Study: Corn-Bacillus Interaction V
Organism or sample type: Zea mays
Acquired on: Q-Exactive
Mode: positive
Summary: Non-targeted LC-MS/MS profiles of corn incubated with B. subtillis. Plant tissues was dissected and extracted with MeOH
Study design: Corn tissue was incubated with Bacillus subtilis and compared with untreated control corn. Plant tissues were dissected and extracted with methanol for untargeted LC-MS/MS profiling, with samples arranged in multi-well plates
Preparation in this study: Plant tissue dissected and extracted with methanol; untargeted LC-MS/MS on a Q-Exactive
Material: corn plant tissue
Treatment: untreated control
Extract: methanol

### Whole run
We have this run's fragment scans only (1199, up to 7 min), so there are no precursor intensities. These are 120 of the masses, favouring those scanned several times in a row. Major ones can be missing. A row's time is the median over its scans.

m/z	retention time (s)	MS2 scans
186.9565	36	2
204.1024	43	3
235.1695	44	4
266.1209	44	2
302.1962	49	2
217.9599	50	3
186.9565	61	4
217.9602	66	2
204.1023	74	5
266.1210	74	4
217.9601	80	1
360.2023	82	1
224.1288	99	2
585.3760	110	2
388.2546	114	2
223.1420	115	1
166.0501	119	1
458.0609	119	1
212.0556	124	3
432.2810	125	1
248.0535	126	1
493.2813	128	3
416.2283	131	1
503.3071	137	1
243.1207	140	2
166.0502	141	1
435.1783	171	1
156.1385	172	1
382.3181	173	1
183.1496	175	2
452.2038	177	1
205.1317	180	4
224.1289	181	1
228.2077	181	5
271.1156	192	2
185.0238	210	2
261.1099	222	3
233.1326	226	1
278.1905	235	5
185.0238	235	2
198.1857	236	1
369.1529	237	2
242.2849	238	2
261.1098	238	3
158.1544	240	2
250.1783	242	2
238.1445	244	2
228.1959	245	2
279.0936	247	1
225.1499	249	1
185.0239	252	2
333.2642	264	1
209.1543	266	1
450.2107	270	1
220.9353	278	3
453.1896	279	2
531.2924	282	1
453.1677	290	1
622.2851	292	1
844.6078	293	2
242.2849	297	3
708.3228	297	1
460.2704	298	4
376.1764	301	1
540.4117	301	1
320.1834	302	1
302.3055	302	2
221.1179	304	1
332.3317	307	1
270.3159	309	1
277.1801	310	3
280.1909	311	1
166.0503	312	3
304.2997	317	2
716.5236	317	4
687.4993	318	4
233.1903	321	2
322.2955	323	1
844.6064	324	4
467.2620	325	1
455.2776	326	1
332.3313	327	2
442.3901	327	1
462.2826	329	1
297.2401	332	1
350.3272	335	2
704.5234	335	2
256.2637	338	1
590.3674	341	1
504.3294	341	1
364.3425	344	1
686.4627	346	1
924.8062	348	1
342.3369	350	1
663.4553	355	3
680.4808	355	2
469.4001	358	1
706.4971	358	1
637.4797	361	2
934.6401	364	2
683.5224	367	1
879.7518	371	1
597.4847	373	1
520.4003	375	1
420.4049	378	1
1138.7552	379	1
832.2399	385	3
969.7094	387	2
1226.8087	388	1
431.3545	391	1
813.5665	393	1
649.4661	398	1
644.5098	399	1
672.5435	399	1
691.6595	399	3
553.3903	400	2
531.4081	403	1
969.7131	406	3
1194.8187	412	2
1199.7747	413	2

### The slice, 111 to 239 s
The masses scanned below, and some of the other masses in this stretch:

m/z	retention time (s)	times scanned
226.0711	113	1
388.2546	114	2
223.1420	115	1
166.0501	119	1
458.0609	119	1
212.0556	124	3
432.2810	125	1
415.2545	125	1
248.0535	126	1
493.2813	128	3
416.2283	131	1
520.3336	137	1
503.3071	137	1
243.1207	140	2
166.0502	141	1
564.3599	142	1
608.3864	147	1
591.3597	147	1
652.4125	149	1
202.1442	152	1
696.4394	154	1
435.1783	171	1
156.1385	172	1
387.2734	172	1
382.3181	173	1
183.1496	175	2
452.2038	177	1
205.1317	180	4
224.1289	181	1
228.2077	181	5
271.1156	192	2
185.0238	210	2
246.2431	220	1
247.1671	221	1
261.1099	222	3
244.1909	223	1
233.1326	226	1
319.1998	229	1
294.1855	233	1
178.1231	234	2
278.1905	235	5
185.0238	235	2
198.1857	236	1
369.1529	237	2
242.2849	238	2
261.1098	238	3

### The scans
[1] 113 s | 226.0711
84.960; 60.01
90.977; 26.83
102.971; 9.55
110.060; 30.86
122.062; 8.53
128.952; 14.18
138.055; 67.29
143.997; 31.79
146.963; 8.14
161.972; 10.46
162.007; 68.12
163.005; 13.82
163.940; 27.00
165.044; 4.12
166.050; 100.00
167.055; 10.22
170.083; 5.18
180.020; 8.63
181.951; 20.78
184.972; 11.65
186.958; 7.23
Composition C10H12NO5+; not identified further. A better scan would help confirm this. Some main peaks are unassigned, so the spectrum may be mixed.

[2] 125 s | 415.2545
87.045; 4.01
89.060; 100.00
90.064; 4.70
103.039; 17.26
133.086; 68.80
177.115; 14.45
Nonaethylene glycol, OCCOCCOCCOCCOCCOCCOCCOCCOCCO; C18H38O10, [M+H]+. No standard was run. Estimated probability 0.90. Likely class: Organooxygen compounds.
Chance of each structure for C18H38O10 [M+H]+:
- Nonaethylene glycol, OCCOCCOCCOCCOCCOCCOCCOCCOCCO 90%
- other 10%
Fragment ions:
- 133.086 = C6H13O3+ (piece *CCOCCOCCO)
- 103.039 = C4H7O3+
- 89.060 = C4H9O2+ (piece *CCOCCO)
- 87.045 = C4H7O2+

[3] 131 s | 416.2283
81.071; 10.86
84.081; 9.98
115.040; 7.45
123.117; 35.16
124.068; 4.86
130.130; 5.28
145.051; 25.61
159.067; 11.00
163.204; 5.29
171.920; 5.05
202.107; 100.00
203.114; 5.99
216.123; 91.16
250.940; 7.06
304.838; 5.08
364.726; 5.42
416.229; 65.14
Ion C20H34NO8+, likely [M+H]+ of C20H33NO8; structure open. Estimated probability 0.92.
Fragment ions:
- 416.229 = C20H34NO8+ (precursor)
- 216.123 = C10H18NO4+
- 202.107 = C9H16NO4+
- 123.117 = C9H15+
- 115.040 = C5H7O3+
- 84.081 = C5H10N+
- 81.071 = C6H9+

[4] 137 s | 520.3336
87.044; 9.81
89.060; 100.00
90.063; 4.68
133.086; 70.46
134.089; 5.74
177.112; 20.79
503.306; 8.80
Neutral formula C22H46O12 ([M+NH4]+); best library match undecaethylene glycol, SMILES OCCOCCOCCOCCOCCOCCOCCOCCOCCOCCOCCO. Class: Organic oxygen compounds > Organooxygen compounds.
Fragment ions:
- 503.306 = C22H47O12+ (NH3 lost)
- 177.112 = C8H17O4+ (piece *CCOCCOCCOCCO)
- 133.086 = C6H13O3+ (piece *CCOCCOCCO)
- 89.060 = C4H9O2+ (piece *CCOCCO)
- 87.044 = C4H7O2+

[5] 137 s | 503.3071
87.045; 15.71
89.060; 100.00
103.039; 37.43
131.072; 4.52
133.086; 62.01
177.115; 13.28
Appears at about the same time as scan 4, and the two masses fit one molecule, C22H46O12, as [M+NH4]+ there and [M+H]+ here. undecaethylene glycol, OCCOCCOCCOCCOCCOCCOCCOCCOCCOCCOCCO; C22H46O12, [M+H]+. No standard was run. Estimated probability 0.97. Likely class: Organooxygen compounds.
Chance of each structure for C22H46O12 [M+H]+:
- undecaethylene glycol, OCCOCCOCCOCCOCCOCCOCCOCCOCCOCCOCCO 97%
- other 3%
Fragment ions:
- 133.086 = C6H13O3+ (piece *CCOCCOCCO)
- 103.039 = C4H7O3+
- 89.060 = C4H9O2+ (piece *CCOCCO)
- 87.045 = C4H7O2+

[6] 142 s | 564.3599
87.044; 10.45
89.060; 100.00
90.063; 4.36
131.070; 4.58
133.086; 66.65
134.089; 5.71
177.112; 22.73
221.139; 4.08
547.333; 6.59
Neutral formula C24H50O13 ([M+NH4]+); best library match dodecaethylene glycol, SMILES OCCOCCOCCOCCOCCOCCOCCOCCOCCOCCOCCOCCO. Belongs to Organic oxygen compounds / Organooxygen compounds.
Fragment ions:
- 547.333 = C24H51O13+ (NH3 lost)
- 221.139 = C10H21O5+ (piece *CCOCCOCCOCCOCCO)
- 177.112 = C8H17O4+ (piece *CCOCCOCCOCCO)
- 133.086 = C6H13O3+ (piece *CCOCCOCCO)
- 131.070 = C6H11O3+
- 89.060 = C4H9O2+ (piece *CCOCCO)
- 87.044 = C4H7O2+

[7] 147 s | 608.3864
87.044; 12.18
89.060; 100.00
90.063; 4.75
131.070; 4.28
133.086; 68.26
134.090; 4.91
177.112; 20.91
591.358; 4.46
Level 3: C26H54O14 | [M+NH4]+ | HO-PEG13-OH or isomer | O(CCO)CCOCCOCCOCCOCCOCCOCCOCCOCCOCCOCCOCCO.
Fragment ions:
- 177.112 = C8H17O4+
- 133.086 = C6H13O3+
- 89.060 = C4H9O2+
- 87.044 = C4H7O2+

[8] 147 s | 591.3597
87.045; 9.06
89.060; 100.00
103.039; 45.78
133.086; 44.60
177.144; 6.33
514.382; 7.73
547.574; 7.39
Elutes with scan 7, and the two masses fit one molecule, C26H54O14, as [M+NH4]+ there and [M+H]+ here. HO-PEG13-OH, OCCOCCOCCOCCOCCOCCOCCOCCOCCOCCOCCOCCOCCO; C26H54O14, [M+H]+. No standard was run. Estimated probability 0.92. Likely class: Organooxygen compounds.
Chance of each structure for C26H54O14 [M+H]+:
- HO-PEG13-OH, OCCOCCOCCOCCOCCOCCOCCOCCOCCOCCOCCOCCOCCO 92%
- other 8%
Fragment ions:
- 133.086 = C6H13O3+ (piece *CCOCCOCCO)
- 103.039 = C4H7O3+
- 89.060 = C4H9O2+ (piece *CCOCCO)
- 87.045 = C4H7O2+

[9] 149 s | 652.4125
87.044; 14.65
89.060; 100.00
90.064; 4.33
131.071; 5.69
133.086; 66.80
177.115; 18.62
Level 3: C28H58O15 | [M+NH4]+ | HO-PEG14-OH or isomer | OCCOCCOCCOCCOCCOCCOCCOCCOCCOCCOCCOCCOCCOCCO.
Fragment ions:
- 177.115 = C11H15NO+•
- 133.086 = C6H13O3+
- 131.071 = C6H11O3+
- 89.060 = C4H9O2+
- 87.044 = C4H7O2+

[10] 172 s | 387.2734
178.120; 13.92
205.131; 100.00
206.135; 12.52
Composition C20H36N4NaO2+; not identified further. Estimated probability 0.98.
Fragment ions:
- 205.131 = C10H18N2NaO+
- 178.120 = C9H17NNaO+

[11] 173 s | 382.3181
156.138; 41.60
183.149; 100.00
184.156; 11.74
Composition C20H40N5O2+; not identified further. This ion alone may not settle the call. Estimated probability 0.96.
Fragment ions:
- 183.149 = C10H19N2O+
- 156.138 = C9H18NO+

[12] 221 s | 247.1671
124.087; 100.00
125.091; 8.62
Composition C12H19N6+; not identified further. Estimated probability 0.97.
Fragment ions:
- 124.087 = C6H10N3+

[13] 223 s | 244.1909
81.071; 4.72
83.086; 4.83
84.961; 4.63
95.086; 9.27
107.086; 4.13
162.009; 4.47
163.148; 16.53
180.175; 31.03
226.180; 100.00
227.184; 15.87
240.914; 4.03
Ion C13H26NO3+, likely [M+H]+ of C13H25NO3; structure open. Estimated probability 0.95. Likely class: Fatty Acyls.
Chance of each structure for C13H25NO3 [M+H]+:
- 13-amino-13-oxotridecanoic acid, NC(=O)CCCCCCCCCCCC(=O)O (in silico) 21%
- other 79%
Fragment ions:
- 226.180 = C13H24NO2+ (H2O lost)
- 180.175 = C12H22N+ (CH2O2 + H2O lost)
- 163.148 = C12H19+
- 107.086 = C8H11+
- 95.086 = C7H11+
- 83.086 = C6H11+
- 81.071 = C6H9+

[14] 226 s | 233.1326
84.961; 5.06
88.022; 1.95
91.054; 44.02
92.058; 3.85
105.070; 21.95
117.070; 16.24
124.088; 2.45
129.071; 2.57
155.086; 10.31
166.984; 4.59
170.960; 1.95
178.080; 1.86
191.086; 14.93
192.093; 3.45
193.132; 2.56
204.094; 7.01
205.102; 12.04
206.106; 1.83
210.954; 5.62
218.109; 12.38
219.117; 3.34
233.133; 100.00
Composition C18H17+; not identified further. Estimated probability 1.00.
Fragment ions:
- 233.133 = C18H17+ (precursor)
- 219.117 = C17H15+ (CH2 lost)
- 218.109 = C17H14+•
- 205.102 = C16H13+ (C2H4 lost)
- 204.094 = C16H12+•
- 191.086 = C15H11+ (C3H6 lost)
- 155.086 = C12H11+ (C6H6 lost)
- 129.071 = C10H9+
- 117.070 = C9H9+
- 105.070 = C8H9+
- 91.054 = C7H7+

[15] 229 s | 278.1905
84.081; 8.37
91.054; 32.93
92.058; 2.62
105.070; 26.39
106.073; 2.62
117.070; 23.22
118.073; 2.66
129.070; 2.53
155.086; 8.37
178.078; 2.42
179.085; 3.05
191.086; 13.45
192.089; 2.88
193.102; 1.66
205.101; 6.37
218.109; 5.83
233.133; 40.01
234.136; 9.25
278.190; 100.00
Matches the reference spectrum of Amitriptyline. Formula C20H23N, ion [M+H]+, structure CN(C)CCC=C1c2ccccc2CCc2ccccc21. (Benzenoids / Dibenzocycloheptenes).
Fragment ions:
- 278.190 = C20H24N+ (precursor)
- 233.133 = C18H17+ (C2H7N lost)
- 218.109 = C17H14+•
- 205.101 = C16H13+ (piece *C=C1c2ccccc2CCc2ccccc21)
- 193.102 = C15H13+ (C5H11N lost)
- 191.086 = C15H11+ (C5H13N lost)
- 179.085 = C14H11+ (C6H13N lost)
- 155.086 = C12H11+
- 129.070 = C10H9+
- 117.070 = C9H9+
- 105.070 = C8H9+
- 91.054 = C7H7+ benzyl/tropylium
- 84.081 = C5H10N+

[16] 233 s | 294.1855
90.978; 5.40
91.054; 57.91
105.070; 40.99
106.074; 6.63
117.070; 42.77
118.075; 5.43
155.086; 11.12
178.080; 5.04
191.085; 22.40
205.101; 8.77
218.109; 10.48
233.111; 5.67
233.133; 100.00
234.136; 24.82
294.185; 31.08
Composition C20H24NO+; not identified further. Estimated probability 1.00. Likely class: Dibenzocycloheptenes.
Fragment ions:
- 294.185 = C20H24NO+ (precursor)
- 233.133 = C18H17+ (C2H7NO lost)
- 218.109 = C17H14+•
- 205.101 = C16H13+ (C4H11NO lost)
- 191.085 = C15H11+
- 155.086 = C12H11+
- 117.070 = C9H9+
- 105.070 = C8H9+
- 91.054 = C7H7+

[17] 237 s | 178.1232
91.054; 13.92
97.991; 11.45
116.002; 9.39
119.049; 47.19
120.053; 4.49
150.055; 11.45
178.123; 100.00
Composition C11H16NO+; not identified further. Estimated probability 0.96.
Fragment ions:
- 178.123 = C11H16NO+ (precursor)
- 119.049 = C8H7O+ (C3H9N lost)
- 91.054 = C7H7+ (C4H9NO lost)

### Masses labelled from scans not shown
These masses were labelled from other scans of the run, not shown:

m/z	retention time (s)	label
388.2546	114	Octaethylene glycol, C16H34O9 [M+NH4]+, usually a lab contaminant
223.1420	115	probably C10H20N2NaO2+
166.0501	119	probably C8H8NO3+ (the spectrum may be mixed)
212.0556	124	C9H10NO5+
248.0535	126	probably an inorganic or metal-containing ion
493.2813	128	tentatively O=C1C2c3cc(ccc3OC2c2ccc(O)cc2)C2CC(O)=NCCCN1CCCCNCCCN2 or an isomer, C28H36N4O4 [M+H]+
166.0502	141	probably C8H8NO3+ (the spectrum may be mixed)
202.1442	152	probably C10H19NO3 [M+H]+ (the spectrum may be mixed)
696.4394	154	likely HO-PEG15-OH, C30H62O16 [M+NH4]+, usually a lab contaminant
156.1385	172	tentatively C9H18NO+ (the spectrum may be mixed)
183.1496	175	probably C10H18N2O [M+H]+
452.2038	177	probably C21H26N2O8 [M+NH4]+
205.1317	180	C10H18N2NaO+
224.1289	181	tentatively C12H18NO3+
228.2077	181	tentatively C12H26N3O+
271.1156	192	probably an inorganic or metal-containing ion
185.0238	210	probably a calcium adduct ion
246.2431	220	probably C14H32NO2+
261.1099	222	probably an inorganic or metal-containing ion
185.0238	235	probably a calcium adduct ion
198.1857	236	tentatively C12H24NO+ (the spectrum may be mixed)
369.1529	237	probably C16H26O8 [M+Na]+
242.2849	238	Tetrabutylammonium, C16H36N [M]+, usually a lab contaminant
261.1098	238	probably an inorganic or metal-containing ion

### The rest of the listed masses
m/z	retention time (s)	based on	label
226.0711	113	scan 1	probably C10H12NO5+ (the spectrum may be mixed)
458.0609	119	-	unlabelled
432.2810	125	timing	probably [M+NH4]+ of the molecule that gives 415.2545 (Nonaethylene glycol), usually a lab contaminant
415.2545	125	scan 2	Nonaethylene glycol, C18H38O10 [M+H]+, usually a lab contaminant
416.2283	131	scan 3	probably C20H33NO8 [M+H]+
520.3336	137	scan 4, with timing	probably [M+NH4]+ of the molecule that gives 503.3071 (undecaethylene glycol), usually a lab contaminant
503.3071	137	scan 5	undecaethylene glycol, C22H46O12 [M+H]+, usually a lab contaminant
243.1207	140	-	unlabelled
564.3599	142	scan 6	putatively dodecaethylene glycol, C24H50O13 [M+NH4]+, usually a lab contaminant
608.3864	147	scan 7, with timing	probably [M+NH4]+ of the molecule that gives 591.3597 (HO-PEG13-OH), usually a lab contaminant
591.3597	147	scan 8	HO-PEG13-OH, C26H54O14 [M+H]+, usually a lab contaminant
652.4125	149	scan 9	tentatively HO-PEG14-OH or an isomer, C28H58O15 [M+NH4]+, usually a lab contaminant
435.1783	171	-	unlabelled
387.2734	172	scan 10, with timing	probably [2M+Na]+ of the molecule that gives 183.1496 (C10H18N2O)
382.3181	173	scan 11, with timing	probably [2M+NH4]+ of the molecule that gives 183.1496 (C10H18N2O)
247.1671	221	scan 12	C12H19N6+
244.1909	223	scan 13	probably C13H25NO3 [M+H]+
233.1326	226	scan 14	C18H17+
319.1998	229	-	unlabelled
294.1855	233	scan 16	C20H24NO+
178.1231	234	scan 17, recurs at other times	C11H16NO+ (perhaps background, or a peak's tail)
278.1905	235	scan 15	putatively Amitriptyline, C20H23N [M+H]+

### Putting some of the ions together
- At 125 s, 2 masses probably come from one molecule, Nonaethylene glycol (C18H38O10), usually a lab contaminant: 415.2545 [M+H]+ and 432.2810 [M+NH4]+.
- At 137 s, 2 masses probably come from one molecule, undecaethylene glycol (C22H46O12), usually a lab contaminant: 503.3071 [M+H]+ and 520.3336 [M+NH4]+.
- At 147 s, 2 masses probably come from one molecule, HO-PEG13-OH (C26H54O14), usually a lab contaminant: 591.3597 [M+H]+ and 608.3864 [M+NH4]+.
- At 175 s, 3 masses probably come from one molecule, C10H18N2O: 183.1496 [M+H]+, 387.2734 [2M+Na]+ and 382.3181 [2M+NH4]+.